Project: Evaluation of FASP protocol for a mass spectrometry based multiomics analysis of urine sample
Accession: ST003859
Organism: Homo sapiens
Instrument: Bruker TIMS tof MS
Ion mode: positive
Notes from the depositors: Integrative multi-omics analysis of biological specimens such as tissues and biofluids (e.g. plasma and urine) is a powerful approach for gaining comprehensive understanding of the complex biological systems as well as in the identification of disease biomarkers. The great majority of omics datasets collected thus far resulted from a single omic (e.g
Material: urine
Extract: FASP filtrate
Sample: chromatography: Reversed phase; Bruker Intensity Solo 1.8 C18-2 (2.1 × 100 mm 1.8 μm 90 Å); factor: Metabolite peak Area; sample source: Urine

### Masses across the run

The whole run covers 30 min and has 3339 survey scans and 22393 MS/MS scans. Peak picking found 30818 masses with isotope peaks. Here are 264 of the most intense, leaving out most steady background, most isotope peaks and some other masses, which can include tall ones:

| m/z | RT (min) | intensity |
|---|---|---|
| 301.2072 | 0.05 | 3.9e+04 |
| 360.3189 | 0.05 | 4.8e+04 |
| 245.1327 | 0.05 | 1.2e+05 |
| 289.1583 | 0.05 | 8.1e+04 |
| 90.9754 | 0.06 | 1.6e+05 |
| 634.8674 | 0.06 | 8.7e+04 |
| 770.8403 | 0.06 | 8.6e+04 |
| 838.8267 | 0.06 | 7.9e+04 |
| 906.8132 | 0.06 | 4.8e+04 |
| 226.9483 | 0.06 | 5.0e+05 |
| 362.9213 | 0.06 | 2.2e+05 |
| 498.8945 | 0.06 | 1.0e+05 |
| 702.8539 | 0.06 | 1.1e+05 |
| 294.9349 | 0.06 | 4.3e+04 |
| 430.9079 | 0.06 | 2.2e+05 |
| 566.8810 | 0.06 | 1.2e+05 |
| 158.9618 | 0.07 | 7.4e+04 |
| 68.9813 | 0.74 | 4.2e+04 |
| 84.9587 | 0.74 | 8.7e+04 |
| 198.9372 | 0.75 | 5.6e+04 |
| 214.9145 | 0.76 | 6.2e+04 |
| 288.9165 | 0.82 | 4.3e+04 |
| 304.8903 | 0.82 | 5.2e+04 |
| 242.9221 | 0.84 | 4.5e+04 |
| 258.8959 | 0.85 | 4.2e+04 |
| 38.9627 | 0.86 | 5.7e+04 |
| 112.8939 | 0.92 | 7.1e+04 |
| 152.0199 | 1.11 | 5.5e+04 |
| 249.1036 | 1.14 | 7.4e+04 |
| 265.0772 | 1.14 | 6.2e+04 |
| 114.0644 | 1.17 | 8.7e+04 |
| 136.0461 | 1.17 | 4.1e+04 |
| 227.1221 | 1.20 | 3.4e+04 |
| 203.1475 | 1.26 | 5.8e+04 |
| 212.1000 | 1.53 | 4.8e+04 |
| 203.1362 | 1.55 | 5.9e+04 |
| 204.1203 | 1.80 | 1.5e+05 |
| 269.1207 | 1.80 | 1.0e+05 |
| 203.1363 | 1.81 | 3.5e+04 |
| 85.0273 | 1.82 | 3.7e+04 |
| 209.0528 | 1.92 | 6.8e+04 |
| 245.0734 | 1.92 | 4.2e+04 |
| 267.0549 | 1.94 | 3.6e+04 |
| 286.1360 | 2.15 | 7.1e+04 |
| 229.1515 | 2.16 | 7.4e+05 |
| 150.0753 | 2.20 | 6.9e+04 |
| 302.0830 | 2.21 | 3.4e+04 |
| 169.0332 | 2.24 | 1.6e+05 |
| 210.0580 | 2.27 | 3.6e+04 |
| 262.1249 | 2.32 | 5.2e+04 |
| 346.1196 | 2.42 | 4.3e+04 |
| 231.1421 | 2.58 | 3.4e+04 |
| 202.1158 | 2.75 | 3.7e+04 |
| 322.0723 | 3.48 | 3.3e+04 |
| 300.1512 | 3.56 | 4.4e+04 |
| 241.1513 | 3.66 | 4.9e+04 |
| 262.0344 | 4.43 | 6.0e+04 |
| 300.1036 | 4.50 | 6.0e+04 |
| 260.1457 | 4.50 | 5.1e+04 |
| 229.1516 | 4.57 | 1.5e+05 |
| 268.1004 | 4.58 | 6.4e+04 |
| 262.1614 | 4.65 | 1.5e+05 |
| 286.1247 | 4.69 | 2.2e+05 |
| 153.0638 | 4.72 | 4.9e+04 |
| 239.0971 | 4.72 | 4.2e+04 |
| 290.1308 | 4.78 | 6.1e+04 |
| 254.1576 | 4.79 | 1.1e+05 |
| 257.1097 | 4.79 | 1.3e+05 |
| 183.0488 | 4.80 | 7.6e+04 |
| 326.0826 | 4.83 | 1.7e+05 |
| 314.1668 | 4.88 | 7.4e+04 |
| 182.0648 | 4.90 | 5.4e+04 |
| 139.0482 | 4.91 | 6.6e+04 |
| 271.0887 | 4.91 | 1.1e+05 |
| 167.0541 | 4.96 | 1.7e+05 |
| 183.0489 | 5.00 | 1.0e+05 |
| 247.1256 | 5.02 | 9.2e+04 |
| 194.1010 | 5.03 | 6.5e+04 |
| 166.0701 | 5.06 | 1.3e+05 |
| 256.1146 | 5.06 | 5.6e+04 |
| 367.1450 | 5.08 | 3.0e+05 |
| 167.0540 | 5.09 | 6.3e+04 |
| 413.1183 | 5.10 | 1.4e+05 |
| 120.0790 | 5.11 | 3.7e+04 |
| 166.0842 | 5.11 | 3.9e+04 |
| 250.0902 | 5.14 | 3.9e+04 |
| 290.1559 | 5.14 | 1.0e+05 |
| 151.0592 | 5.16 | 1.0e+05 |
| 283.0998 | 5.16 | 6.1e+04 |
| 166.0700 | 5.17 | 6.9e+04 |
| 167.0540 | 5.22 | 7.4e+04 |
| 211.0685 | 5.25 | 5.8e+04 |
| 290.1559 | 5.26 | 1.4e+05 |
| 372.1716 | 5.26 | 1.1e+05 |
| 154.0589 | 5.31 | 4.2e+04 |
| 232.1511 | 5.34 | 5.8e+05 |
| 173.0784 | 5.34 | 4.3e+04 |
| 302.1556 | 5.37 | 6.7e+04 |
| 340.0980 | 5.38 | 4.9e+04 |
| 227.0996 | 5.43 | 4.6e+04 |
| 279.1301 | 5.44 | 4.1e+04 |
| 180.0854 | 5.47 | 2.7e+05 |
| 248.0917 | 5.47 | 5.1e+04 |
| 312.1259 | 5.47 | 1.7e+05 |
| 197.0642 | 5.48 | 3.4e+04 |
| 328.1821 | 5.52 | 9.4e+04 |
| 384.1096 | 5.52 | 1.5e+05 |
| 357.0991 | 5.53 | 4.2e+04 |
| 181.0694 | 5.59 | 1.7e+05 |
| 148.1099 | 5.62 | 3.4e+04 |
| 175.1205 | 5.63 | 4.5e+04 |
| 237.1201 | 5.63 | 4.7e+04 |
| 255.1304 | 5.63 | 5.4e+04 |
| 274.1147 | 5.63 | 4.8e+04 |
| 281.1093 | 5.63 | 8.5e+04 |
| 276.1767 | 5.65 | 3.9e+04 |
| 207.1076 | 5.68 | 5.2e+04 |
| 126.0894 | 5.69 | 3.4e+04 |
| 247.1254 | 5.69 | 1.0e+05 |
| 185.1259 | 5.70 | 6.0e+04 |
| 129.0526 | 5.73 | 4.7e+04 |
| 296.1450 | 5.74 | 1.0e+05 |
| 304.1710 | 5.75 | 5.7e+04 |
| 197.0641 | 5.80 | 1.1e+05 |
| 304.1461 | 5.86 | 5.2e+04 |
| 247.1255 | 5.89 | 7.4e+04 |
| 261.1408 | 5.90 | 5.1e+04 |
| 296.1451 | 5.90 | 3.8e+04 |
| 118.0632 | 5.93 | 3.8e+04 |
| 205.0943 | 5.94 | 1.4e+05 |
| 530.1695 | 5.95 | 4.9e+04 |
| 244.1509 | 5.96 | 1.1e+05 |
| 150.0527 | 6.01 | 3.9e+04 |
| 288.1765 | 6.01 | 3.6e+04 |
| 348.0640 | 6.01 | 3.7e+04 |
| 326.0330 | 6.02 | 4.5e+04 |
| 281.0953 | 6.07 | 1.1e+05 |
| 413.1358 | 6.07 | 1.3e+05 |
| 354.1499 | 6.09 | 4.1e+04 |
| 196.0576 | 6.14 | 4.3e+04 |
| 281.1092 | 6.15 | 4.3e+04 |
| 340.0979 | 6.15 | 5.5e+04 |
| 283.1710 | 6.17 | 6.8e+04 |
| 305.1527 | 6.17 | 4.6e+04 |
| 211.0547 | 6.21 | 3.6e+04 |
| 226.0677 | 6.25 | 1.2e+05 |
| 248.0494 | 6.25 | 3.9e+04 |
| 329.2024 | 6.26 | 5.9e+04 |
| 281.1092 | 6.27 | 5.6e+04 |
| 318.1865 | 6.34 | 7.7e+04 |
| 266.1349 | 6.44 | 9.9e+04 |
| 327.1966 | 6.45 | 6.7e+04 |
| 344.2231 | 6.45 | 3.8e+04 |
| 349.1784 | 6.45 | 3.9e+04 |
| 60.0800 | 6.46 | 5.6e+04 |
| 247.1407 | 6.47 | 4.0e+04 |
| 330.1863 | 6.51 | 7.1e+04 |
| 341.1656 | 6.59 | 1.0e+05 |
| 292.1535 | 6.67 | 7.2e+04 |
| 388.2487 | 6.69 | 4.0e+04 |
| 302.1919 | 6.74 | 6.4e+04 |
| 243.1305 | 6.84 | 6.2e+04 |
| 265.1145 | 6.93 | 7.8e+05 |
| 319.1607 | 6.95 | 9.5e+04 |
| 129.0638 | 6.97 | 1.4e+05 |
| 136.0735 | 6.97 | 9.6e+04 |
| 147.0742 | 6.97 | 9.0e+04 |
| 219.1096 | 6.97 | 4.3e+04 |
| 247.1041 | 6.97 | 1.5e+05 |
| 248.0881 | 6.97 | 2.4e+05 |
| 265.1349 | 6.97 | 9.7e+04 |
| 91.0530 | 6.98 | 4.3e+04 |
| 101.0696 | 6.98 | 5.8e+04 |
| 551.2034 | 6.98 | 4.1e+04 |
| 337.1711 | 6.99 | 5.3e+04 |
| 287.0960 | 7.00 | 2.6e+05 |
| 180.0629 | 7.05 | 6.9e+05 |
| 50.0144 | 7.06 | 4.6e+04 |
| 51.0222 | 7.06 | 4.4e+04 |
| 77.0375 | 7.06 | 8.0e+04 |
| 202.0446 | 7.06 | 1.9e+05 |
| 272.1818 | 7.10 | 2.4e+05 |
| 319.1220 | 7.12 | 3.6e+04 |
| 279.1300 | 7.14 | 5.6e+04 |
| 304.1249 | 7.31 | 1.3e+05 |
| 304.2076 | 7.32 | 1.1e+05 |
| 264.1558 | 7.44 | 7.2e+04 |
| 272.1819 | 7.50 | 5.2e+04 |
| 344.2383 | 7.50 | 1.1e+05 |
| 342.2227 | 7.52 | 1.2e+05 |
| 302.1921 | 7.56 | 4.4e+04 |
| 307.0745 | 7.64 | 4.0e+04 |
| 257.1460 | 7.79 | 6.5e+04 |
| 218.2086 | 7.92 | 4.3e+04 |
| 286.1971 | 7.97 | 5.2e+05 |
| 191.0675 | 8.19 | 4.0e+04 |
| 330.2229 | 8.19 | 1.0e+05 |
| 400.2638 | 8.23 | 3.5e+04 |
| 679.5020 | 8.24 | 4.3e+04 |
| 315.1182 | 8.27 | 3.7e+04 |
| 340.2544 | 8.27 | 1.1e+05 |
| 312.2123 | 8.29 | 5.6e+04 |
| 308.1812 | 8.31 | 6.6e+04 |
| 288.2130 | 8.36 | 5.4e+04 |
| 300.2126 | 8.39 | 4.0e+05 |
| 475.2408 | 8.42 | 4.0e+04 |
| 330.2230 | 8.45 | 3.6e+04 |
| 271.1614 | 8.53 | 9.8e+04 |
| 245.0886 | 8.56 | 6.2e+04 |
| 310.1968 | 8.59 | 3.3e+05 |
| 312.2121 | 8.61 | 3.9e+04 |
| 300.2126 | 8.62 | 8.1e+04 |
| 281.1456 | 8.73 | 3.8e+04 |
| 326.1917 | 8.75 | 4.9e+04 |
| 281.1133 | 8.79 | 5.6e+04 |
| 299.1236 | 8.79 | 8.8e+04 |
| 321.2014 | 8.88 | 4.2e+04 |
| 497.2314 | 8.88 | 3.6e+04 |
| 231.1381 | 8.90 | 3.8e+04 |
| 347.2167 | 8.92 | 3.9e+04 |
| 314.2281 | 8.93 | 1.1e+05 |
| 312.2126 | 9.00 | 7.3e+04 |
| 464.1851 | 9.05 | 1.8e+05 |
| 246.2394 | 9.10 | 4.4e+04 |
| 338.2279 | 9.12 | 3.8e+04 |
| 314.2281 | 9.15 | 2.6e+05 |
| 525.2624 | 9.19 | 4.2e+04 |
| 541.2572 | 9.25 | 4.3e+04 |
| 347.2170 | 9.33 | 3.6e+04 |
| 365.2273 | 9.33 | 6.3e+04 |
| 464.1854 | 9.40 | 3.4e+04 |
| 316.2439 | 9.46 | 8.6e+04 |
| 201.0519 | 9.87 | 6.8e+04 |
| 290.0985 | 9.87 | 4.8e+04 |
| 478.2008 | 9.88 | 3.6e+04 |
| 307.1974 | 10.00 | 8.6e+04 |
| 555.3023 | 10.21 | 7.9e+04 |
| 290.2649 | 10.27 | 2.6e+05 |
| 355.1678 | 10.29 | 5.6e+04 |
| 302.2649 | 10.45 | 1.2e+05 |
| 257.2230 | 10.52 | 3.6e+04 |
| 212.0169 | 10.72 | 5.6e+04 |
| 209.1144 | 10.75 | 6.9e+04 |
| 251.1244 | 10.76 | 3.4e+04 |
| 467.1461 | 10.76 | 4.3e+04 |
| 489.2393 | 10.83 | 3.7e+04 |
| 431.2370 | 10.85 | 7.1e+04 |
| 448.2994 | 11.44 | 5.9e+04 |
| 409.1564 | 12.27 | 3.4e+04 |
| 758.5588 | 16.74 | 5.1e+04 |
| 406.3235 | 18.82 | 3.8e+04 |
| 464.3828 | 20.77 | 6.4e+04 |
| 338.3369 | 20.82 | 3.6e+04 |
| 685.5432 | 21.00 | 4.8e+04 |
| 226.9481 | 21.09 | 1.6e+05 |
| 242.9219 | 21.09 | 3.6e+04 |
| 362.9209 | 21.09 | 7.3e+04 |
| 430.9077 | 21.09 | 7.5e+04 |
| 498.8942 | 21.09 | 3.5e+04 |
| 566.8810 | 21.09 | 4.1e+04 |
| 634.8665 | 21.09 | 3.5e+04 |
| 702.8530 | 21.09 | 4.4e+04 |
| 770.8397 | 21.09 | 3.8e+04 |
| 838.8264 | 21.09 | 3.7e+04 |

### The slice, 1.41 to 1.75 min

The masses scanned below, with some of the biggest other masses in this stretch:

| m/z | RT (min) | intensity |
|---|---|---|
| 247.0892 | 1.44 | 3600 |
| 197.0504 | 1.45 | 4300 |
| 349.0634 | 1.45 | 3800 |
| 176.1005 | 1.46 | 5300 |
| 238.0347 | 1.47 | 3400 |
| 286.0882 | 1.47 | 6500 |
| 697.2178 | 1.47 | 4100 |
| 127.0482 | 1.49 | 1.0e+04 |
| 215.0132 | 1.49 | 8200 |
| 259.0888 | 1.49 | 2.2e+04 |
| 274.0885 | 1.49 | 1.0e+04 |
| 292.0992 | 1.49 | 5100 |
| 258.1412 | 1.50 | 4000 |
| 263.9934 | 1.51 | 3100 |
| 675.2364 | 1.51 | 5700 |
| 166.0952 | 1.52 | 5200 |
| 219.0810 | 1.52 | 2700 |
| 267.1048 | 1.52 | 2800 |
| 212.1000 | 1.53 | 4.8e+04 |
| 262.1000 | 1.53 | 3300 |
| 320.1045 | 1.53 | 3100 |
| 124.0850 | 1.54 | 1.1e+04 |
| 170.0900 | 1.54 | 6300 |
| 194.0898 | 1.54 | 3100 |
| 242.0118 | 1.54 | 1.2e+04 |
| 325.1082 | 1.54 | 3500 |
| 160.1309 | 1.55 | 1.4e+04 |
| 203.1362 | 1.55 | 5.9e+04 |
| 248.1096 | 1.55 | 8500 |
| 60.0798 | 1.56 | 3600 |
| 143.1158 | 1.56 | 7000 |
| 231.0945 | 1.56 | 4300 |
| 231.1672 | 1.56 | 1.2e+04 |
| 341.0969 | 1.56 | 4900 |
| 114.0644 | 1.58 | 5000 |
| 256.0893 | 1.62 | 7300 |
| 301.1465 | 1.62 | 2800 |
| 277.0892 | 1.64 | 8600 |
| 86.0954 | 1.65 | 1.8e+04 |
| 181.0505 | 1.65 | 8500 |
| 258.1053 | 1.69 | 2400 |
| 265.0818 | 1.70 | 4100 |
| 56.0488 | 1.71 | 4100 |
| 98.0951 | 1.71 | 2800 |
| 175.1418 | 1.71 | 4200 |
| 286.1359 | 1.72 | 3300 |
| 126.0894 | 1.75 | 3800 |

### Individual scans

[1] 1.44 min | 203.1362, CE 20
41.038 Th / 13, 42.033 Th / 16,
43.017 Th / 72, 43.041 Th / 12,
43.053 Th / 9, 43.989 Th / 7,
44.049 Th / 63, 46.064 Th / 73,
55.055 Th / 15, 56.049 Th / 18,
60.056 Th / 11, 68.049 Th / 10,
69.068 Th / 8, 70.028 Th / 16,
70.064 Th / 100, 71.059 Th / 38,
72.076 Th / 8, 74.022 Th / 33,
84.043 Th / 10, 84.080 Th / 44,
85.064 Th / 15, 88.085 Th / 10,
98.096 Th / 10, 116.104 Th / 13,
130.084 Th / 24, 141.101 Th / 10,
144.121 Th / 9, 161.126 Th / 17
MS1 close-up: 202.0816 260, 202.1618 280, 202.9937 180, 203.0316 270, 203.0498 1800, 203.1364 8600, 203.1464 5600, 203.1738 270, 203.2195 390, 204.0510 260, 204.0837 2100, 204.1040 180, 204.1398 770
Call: Ion C9H19N2O3+, likely [M+H]+ of C9H18N2O3; structure open. Likely class: Carboxylic acids and derivatives.
Annotated peaks:
- 161.126 = C7H17N2O2+ loss of C2H2O
- 141.101 = C7H13N2O+ loss of C2H6O2
- 130.084 = C6H12NO2+ loss of C3H7NO
- 98.096 = C6H12N+
- 85.064 = C5H9O+
- 84.080 = C5H10N+
- 84.043 = C4H6NO+
- 74.022 = C2H4NO2+
- 71.059 = C3H7N2+
- 70.064 = C4H8N+
- 70.028 = C3H4NO+
- 69.068 = C5H9+
- 68.049 = C4H6N+
- 56.049 = C3H6N+
- 55.055 = C4H7+
- 46.064 = C2H8N+
- 44.049 = C2H6N+
- 43.053 = C3H7+
- 43.017 = C2H3O+
- 42.033 = C2H4N+
- 41.038 = C3H5+
Ranked candidates for C9H18N2O3 [M+H]+:
- N2-acetyl,N6-methyllysine, CNCCCCC(NC(C)=O)C(=O)O 0.20
- none of these 0.80

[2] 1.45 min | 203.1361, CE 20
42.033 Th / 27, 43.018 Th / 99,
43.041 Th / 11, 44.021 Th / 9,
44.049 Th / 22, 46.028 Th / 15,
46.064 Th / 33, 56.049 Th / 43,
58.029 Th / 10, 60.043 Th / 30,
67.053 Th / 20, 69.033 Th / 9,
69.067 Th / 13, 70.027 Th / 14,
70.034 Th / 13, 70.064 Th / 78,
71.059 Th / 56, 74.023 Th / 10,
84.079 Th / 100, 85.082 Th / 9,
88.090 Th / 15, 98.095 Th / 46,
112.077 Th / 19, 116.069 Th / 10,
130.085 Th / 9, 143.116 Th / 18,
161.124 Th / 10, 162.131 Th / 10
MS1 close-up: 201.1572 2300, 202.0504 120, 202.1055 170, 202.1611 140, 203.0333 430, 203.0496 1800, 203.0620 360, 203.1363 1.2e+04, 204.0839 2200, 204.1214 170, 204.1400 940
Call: Ion C9H19N2O3+, likely [M+H]+ of C9H18N2O3; structure open. Likely class: Carboxylic acids and derivatives.
Annotated peaks:
- 143.116 = C7H15N2O+ loss of C2H4O2
- 130.085 = C6H12NO2+ loss of C3H7NO
- 116.069 = C5H10NO2+ loss of C4H9NO
- 112.077 = C6H10NO+ loss of C3H9NO2
- 98.095 = C6H12N+
- 84.079 = C5H10N+
- 74.023 = C2H4NO2+
- 71.059 = C3H7N2+
- 70.064 = C4H8N+
- 70.027 = C3H4NO+
- 69.033 = C4H5O+
- 67.053 = C5H7+
- 60.043 = C2H6NO+
- 58.029 = C2H4NO+
- 56.049 = C3H6N+
- 46.064 = C2H8N+
- 46.028 = CH4NO+
- 44.049 = C2H6N+
- 43.018 = C2H3O+
- 42.033 = C2H4N+
Ranked candidates for C9H18N2O3 [M+H]+:
- N2-acetyl,N6-methyllysine, CNCCCCC(NC(C)=O)C(=O)O 0.21
- none of these 0.79

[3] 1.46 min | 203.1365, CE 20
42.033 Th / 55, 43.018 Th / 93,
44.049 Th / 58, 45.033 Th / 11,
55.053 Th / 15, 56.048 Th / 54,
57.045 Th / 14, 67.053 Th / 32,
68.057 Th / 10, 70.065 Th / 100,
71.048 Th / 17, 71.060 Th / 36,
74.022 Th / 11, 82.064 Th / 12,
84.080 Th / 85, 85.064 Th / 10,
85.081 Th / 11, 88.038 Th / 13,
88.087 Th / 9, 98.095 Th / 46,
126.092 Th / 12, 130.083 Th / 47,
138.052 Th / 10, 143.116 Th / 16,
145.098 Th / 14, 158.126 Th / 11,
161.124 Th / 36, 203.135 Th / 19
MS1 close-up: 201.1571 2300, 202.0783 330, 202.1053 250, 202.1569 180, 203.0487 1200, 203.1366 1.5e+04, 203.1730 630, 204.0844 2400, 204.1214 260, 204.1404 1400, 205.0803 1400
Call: Ion C9H19N2O3+, likely [M+H]+ of C9H18N2O3; structure open. Likely class: Carboxylic acids and derivatives.
Annotated peaks:
- 145.098 = C6H13N2O2+ loss of C3H6O
- 143.116 = C7H15N2O+ loss of C2H4O2
- 126.092 = C7H12NO+ loss of C2H7NO2
- 98.095 = C6H12N+
- 88.038 = C3H6NO2+
- 85.064 = C5H9O+
- 84.080 = C5H10N+
- 82.064 = C5H8N+
- 74.022 = C2H4NO2+
- 71.060 = C3H7N2+
- 71.048 = C4H7O+
- 70.065 = C4H8N+
- 67.053 = C5H7+
- 57.045 = C2H5N2+
- 56.048 = C3H6N+
- 55.053 = C4H7+
- 45.033 = C2H5O+
- 44.049 = C2H6N+
- 43.018 = C2H3O+
- 42.033 = C2H4N+
Ranked candidates for C9H18N2O3 [M+H]+:
- N2-acetyl,N6-methyllysine, CNCCCCC(NC(C)=O)C(=O)O 0.21
- none of these 0.79

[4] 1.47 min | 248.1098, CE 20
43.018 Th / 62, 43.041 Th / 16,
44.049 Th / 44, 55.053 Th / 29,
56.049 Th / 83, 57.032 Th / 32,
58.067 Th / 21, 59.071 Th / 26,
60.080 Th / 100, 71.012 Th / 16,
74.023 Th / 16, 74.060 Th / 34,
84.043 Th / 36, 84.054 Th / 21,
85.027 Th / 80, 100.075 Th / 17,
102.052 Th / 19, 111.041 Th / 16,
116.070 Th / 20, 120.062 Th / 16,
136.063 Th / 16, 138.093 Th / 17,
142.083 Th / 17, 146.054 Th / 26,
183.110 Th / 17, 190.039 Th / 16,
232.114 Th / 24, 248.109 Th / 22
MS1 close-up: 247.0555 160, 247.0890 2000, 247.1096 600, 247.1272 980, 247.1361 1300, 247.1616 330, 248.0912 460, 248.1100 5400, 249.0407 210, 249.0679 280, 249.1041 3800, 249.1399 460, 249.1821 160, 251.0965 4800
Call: acylcarnitine; CAR 3:1;O2; C10H17NO6; [M+H]+.
Annotated peaks:
- 248.109 = precursor
- 116.070 = C5H10NO2+
- 100.075 = C5H10NO+
- 85.027 = C4H5O2+
- 84.043 = C4H6NO+
- 74.060 = C3H8NO+
- 74.023 = C2H4NO2+
- 71.012 = C3H3O2+
- 60.080 = C3H10N+
- 58.067 = C3H8N+
- 57.032 = C3H5O+
- 56.049 = C3H6N+
- 55.053 = C4H7+
- 44.049 = C2H6N+
- 43.018 = C2H3O+

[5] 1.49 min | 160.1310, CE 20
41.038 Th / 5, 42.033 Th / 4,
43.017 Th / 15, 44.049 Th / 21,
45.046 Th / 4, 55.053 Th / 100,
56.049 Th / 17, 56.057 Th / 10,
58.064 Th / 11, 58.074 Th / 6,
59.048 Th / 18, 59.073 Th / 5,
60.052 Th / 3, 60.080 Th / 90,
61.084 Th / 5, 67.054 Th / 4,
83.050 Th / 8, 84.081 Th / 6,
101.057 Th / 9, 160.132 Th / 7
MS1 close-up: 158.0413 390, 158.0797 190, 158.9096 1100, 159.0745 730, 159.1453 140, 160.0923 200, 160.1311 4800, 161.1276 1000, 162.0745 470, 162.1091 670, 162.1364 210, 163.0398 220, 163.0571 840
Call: Composition C8H18NO2+; not identified further.
Annotated peaks:
- 160.132 = precursor
- 84.081 = C5H10N+ loss of C3H8O2
- 83.050 = C5H7O+
- 60.080 = C3H10N+
- 59.048 = C3H7O+
- 58.064 = C3H8N+
- 56.049 = C3H6N+
- 55.053 = C4H7+
- 44.049 = C2H6N+
- 43.017 = C2H3O+
- 42.033 = C2H4N+
- 41.038 = C3H5+

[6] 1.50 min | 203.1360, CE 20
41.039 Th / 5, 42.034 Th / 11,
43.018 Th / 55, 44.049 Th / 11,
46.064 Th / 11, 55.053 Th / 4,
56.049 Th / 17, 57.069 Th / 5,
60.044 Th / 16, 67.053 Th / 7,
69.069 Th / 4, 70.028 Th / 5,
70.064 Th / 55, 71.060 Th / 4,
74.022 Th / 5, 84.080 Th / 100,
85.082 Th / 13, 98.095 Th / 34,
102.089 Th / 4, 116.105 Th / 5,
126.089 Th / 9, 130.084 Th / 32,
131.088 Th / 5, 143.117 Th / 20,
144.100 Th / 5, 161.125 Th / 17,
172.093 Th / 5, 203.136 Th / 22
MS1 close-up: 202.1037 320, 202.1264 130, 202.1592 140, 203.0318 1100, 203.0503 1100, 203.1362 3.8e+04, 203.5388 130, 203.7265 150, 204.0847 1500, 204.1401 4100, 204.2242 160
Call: Ion C9H19N2O3+, likely [M+H]+ of C9H18N2O3; structure open.
Annotated peaks:
- 203.136 = precursor
- 144.100 = C7H14NO2+ loss of C2H5NO
- 143.117 = C7H15N2O+ loss of C2H4O2
- 130.084 = C6H12NO2+ loss of C3H7NO
- 126.089 = C7H12NO+ loss of C2H7NO2
- 116.105 = C6H14NO+ loss of C3H5NO2
- 98.095 = C6H12N+
- 84.080 = C5H10N+
- 74.022 = C2H4NO2+
- 71.060 = C3H7N2+
- 70.064 = C4H8N+
- 70.028 = C3H4NO+
- 69.069 = C5H9+
- 67.053 = C5H7+
- 60.044 = C2H6NO+
- 57.069 = C4H9+
- 56.049 = C3H6N+
- 46.064 = C2H8N+
- 44.049 = C2H6N+
- 43.018 = C2H3O+
- 42.034 = C2H4N+
- 41.039 = C3H5+
Ranked candidates for C9H18N2O3 [M+H]+:
- N2-acetyl,N6-methyllysine, CNCCCCC(NC(C)=O)C(=O)O 0.21
- none of these 0.79

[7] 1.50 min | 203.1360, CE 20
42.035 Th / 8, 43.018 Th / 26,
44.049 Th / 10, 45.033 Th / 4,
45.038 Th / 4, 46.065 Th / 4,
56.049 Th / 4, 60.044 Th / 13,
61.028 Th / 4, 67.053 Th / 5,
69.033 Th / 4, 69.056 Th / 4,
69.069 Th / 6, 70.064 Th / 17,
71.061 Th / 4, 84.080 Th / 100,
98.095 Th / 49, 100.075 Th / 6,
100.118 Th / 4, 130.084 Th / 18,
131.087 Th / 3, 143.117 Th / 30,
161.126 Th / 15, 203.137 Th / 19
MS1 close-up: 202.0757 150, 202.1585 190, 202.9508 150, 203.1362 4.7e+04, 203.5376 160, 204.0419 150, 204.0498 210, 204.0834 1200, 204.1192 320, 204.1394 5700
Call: Ion C9H19N2O3+, likely [M+H]+ of C9H18N2O3; structure open.
Annotated peaks:
- 203.137 = precursor
- 161.126 = C7H17N2O2+ loss of C2H2O
- 143.117 = C7H15N2O+ loss of C2H4O2
- 130.084 = C6H12NO2+ loss of C3H7NO
- 100.075 = C5H10NO+
- 98.095 = C6H12N+
- 84.080 = C5H10N+
- 71.061 = C3H7N2+
- 70.064 = C4H8N+
- 69.069 = C5H9+
- 67.053 = C5H7+
- 60.044 = C2H6NO+
- 46.065 = C2H8N+
- 44.049 = C2H6N+
- 43.018 = C2H3O+
- 42.035 = C2H4N+
Ranked candidates for C9H18N2O3 [M+H]+:
- N2-acetyl,N6-methyllysine, CNCCCCC(NC(C)=O)C(=O)O 0.21
- none of these 0.79

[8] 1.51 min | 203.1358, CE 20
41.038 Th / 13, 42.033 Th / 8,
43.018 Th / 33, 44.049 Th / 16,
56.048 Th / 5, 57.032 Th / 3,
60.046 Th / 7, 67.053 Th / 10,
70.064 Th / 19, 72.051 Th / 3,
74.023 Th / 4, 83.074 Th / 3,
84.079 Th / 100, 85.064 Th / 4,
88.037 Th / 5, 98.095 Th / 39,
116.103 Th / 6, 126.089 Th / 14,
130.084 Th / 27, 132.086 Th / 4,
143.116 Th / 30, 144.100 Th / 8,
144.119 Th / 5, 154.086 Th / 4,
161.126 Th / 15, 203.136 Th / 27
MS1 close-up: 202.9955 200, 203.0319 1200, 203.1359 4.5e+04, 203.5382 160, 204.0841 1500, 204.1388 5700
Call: Ion C9H19N2O3+, likely [M+H]+ of C9H18N2O3; structure open.
Annotated peaks:
- 203.136 = precursor
- 144.100 = C7H14NO2+ loss of C2H5NO
- 143.116 = C7H15N2O+ loss of C2H4O2
- 130.084 = C6H12NO2+ loss of C3H7NO
- 126.089 = C7H12NO+ loss of C2H7NO2
- 98.095 = C6H12N+
- 88.037 = C3H6NO2+
- 85.064 = C5H9O+
- 84.079 = C5H10N+
- 74.023 = C2H4NO2+
- 70.064 = C4H8N+
- 67.053 = C5H7+
- 60.046 = C2H6NO+
- 56.048 = C3H6N+
- 44.049 = C2H6N+
- 43.018 = C2H3O+
- 42.033 = C2H4N+
- 41.038 = C3H5+
Ranked candidates for C9H18N2O3 [M+H]+:
- N2-acetyl,N6-methyllysine, CNCCCCC(NC(C)=O)C(=O)O 0.21
- none of these 0.79

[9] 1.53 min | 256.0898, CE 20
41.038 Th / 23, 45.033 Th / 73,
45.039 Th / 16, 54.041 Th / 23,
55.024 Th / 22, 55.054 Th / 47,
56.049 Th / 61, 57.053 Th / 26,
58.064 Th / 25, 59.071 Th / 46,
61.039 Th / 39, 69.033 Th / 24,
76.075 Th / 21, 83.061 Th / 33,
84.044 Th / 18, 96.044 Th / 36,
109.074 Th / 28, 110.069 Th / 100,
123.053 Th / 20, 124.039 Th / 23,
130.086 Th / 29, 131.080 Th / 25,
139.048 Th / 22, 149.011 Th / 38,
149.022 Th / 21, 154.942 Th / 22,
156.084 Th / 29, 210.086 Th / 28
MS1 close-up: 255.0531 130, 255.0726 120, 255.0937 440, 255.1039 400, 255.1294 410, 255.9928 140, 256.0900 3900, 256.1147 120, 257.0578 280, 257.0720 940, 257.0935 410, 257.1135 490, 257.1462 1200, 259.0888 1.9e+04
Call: Composition C10H14N3O5+; not identified further. A better scan would help confirm this.
Annotated peaks:
- 210.086 = C9H12N3O3+ loss of CH2O2
- 149.022 = C8H5O3+
- 139.048 = C6H7N2O2+
- 131.080 = C5H11N2O2+
- 130.086 = C6H12NO2+
- 124.039 = C6H6NO2+
- 110.069 = C5H8N3+
- 109.074 = C6H9N2+
- 96.044 = C5H6NO+
- 84.044 = C4H6NO+
- 83.061 = C4H7N2+
- 76.075 = C3H10NO+
- 69.033 = C4H5O+
- 58.064 = C3H8N+
- 56.049 = C3H6N+
- 55.054 = C4H7+
- 45.033 = C2H5O+
- 41.038 = C3H5+

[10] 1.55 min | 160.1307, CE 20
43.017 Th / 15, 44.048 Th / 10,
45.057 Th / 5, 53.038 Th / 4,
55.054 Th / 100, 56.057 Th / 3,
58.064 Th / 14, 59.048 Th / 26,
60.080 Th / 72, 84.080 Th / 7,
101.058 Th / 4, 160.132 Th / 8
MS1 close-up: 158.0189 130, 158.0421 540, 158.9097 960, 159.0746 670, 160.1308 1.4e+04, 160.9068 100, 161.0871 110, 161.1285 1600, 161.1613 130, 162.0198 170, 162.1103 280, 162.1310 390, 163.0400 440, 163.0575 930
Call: Composition C8H18NO2+; not identified further.
Annotated peaks:
- 160.132 = precursor
- 84.080 = C5H10N+ loss of C3H8O2
- 60.080 = C3H10N+
- 59.048 = C3H7O+
- 58.064 = C3H8N+
- 55.054 = C4H7+
- 44.048 = C2H6N+
- 43.017 = C2H3O+

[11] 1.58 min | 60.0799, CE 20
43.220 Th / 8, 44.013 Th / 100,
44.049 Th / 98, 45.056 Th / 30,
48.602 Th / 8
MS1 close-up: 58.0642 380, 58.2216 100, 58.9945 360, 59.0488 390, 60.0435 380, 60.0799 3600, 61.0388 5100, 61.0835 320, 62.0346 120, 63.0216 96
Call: Composition C3H10N+; not identified further. A better scan would help confirm this.
Annotated peaks:
- 44.049 = C2H6N+ loss of CH4
Ranked candidates for C3H9N [M+H]+:
- Trimethylamine, CN(C)C 0.14
- Isopropylamine, CC(C)N 0.13
- Ethylmethylamine, CCNC 0.07
- Propylamine, CCCN 0.04
- none of these 0.62

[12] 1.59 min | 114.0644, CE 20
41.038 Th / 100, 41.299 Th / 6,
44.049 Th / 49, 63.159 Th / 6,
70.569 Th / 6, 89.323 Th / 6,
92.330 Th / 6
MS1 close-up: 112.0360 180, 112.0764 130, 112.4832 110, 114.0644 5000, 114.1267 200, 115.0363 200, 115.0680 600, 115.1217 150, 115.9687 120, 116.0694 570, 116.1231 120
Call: Ion C4H8N3O+, likely [M+H]+ of C4H7N3O; structure open. A better scan would help confirm this.
Annotated peaks:
- 44.049 = C2H6N+ loss of C2H2N2O
- 41.038 = C3H5+ loss of CH3N3O

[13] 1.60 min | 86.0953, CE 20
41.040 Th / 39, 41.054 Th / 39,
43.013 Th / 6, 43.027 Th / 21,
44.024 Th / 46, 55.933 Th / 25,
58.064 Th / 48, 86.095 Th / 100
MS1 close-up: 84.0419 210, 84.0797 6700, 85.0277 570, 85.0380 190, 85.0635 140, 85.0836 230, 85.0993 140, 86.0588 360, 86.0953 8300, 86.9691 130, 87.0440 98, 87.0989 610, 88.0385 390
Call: Composition C5H12N+; not identified further. A better scan would help confirm this.

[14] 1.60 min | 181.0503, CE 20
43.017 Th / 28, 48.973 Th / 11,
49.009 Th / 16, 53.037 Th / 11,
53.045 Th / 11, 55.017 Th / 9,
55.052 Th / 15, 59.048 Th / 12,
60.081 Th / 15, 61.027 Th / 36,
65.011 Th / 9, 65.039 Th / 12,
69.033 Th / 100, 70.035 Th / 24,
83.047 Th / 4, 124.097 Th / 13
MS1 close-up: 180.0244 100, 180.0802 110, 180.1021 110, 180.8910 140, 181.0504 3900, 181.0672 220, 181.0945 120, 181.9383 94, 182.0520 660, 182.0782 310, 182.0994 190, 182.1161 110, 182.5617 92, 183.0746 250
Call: Tentative composition C6H13O4S+. A better scan would help confirm this.
Annotated peaks:
- 69.033 = C4H5O+
- 65.039 = C5H5+
- 61.027 = C2H5O2+
- 59.048 = C3H7O+
- 55.017 = C3H3O+
- 53.037 = C4H5+
- 49.009 = CH5S+
- 48.973 = HOS+
- 43.017 = C2H3O+

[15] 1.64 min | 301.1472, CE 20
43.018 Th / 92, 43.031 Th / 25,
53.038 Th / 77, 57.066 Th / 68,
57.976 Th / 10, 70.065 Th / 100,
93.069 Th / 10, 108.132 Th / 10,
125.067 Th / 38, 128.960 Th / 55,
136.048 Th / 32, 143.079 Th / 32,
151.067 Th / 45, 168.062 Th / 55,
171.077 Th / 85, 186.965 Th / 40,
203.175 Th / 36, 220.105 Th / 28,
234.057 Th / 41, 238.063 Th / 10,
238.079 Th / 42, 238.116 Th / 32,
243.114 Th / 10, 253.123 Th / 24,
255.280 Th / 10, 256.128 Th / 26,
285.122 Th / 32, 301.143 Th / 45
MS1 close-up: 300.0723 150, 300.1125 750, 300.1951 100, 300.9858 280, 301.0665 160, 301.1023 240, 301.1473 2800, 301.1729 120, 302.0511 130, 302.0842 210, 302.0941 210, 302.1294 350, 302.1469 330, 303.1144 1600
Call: Losses from the precursor: CH3NO to 256.128. Fragments with one fitting formula: 70.065 C4H8N+, 43.018 C2H3O+.

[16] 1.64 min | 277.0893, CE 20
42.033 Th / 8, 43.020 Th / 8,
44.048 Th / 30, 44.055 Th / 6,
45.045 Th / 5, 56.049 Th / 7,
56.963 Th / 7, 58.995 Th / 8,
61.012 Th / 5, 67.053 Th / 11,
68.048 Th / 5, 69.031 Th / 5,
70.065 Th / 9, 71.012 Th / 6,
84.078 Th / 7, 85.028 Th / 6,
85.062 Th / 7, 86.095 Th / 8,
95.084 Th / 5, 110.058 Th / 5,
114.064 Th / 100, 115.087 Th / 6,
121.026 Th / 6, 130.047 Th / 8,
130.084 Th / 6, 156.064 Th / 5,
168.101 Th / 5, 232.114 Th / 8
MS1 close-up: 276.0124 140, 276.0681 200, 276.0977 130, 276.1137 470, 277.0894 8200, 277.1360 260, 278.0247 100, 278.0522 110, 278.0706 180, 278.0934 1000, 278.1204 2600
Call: Tentative composition C12H13N4O4+. A better scan would help confirm this.
Annotated peaks:
- 156.064 = C7H10NO3+
- 114.064 = C4H8N3O+
- 85.028 = C4H5O2+
- 71.012 = C3H3O2+
- 70.065 = C4H8N+
- 68.048 = C4H6N+
- 67.053 = C5H7+
- 56.049 = C3H6N+
- 44.048 = C2H6N+
- 42.033 = C2H4N+

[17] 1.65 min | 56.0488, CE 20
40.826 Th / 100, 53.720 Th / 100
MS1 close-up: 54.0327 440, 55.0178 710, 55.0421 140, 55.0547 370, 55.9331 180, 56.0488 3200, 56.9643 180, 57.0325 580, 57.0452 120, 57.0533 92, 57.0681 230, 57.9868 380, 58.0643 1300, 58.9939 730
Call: Composition C3H6N+; not identified further. Possibly formed in the source. Much of the strong signal is not assigned to this ion.

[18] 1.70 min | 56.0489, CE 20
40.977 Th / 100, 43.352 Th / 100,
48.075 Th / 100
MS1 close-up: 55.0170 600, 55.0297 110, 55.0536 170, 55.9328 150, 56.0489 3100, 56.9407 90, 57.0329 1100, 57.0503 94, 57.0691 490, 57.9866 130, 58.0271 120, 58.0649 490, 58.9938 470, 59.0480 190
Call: Tentative composition C3H6N+. Possibly formed in the source.

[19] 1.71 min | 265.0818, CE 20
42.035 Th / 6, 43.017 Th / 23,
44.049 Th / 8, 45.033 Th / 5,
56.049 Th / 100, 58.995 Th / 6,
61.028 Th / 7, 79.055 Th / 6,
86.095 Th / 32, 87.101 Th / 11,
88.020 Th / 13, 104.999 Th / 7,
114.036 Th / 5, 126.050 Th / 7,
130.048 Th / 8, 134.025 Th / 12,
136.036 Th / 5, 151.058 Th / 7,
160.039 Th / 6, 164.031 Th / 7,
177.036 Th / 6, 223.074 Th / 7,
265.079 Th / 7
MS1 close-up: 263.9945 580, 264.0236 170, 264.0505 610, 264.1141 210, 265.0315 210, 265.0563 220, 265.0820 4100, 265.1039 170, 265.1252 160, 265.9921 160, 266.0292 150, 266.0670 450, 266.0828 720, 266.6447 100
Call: Fragments with one fitting formula: 86.095 C5H12N+, 79.055 C6H7+, 61.028 C2H5O2+, 56.049 C3H6N+, 44.049 C2H6N+, 43.017 C2H3O+, 42.035 C2H4N+. Formula candidates: C9H17N2O5S+, score 0.11.

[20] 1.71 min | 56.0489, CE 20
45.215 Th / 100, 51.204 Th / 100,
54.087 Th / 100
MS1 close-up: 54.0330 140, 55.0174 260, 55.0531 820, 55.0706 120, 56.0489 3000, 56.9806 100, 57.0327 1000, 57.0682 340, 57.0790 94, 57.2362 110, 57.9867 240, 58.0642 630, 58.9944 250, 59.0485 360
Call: Tentative composition C3H6N+. Possibly formed in the source. Much of the strong signal is not assigned to this ion.

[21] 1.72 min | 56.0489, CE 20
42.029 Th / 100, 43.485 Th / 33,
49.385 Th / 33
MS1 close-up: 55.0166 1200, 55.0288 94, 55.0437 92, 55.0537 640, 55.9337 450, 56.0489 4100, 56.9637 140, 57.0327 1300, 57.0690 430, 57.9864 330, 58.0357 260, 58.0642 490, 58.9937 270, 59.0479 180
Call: Composition C3H6N+; not identified further. Possibly formed in the source. Much of the strong signal is not assigned to this ion.

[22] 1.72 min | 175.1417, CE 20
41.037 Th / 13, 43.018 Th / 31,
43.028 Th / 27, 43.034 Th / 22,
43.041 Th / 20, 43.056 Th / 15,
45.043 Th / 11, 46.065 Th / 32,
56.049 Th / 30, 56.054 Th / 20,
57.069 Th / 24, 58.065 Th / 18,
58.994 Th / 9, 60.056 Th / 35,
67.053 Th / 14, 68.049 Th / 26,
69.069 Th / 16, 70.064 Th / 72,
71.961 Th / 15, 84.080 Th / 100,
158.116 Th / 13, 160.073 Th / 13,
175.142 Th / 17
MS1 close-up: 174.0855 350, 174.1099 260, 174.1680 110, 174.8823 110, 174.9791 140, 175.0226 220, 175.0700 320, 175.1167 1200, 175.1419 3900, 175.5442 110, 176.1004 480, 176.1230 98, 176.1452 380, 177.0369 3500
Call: Composition C8H19N2O2+; not identified further. A better scan would help confirm this.
Annotated peaks:
- 175.142 = precursor
- 158.116 = C8H16NO2+ loss of NH3
- 84.080 = C5H10N+ loss of C3H9NO2
- 70.064 = C4H8N+
- 69.069 = C5H9+
- 68.049 = C4H6N+
- 67.053 = C5H7+
- 58.065 = C3H8N+
- 57.069 = C4H9+
- 56.049 = C3H6N+
- 46.065 = C2H8N+
- 43.056 = C3H7+
- 43.018 = C2H3O+
- 41.037 = C3H5+

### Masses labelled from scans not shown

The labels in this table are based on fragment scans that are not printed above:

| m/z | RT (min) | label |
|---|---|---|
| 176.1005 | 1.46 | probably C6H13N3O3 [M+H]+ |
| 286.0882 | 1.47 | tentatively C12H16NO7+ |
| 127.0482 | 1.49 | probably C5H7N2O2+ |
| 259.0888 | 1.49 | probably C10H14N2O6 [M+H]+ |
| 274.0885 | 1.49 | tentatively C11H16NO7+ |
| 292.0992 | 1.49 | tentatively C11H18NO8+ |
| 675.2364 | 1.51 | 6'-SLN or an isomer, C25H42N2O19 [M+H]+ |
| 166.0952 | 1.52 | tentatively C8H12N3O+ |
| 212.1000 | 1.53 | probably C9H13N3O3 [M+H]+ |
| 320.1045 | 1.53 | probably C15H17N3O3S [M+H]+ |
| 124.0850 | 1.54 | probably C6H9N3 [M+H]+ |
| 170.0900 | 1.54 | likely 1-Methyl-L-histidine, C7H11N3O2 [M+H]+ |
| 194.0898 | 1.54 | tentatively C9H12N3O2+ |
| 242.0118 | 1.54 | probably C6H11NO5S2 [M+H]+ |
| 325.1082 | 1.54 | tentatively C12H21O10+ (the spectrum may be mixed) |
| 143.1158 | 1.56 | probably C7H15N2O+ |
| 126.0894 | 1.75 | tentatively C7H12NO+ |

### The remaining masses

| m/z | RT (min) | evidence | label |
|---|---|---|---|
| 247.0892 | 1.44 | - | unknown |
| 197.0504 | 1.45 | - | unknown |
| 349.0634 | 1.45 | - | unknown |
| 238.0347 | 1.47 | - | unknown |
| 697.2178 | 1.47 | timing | probably [M+Na]+ of the molecule that gives 675.2364 (6'-SLN or an isomer) |
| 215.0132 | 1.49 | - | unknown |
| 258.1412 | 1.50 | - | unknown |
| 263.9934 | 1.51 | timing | probably [M+Na]+ of the molecule that gives 242.0118 (C6H11NO5S2) |
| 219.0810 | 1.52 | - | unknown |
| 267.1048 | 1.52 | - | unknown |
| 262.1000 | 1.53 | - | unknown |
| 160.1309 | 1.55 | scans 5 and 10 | C8H18NO2+ |
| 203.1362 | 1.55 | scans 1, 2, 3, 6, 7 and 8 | probably C9H18N2O3 [M+H]+ |
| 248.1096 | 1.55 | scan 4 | CAR 3:1;O2, C10H17NO6 [M+H]+ |
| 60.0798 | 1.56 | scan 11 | probably C3H10N+ |
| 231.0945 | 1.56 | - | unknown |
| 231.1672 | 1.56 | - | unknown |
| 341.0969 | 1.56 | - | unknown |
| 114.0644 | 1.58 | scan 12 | probably C4H7N3O [M+H]+ |
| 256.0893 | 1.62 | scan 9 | probably C10H14N3O5+ |
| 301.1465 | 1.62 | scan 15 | unknown |
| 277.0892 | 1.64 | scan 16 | tentatively C12H13N4O4+ |
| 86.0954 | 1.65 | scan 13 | probably C5H12N+ |
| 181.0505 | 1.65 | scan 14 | tentatively C6H13O4S+ |
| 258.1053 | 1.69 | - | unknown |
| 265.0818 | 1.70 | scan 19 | unknown |
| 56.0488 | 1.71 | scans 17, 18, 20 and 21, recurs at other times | probably C3H6N+ (the spectrum may be mixed) (perhaps background, or a peak's tail) |
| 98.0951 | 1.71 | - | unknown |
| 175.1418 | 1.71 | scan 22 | probably C8H19N2O2+ |
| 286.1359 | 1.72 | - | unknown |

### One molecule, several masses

- At 1.51 min, 2 masses probably come from one molecule, 6'-SLN or an isomer (C25H42N2O19): 675.2364 [M+H]+ and 697.2178 [M+Na]+.
- At 1.54 min, 2 masses probably come from one molecule, C6H11NO5S2: 242.0118 [M+H]+ and 263.9934 [M+Na]+.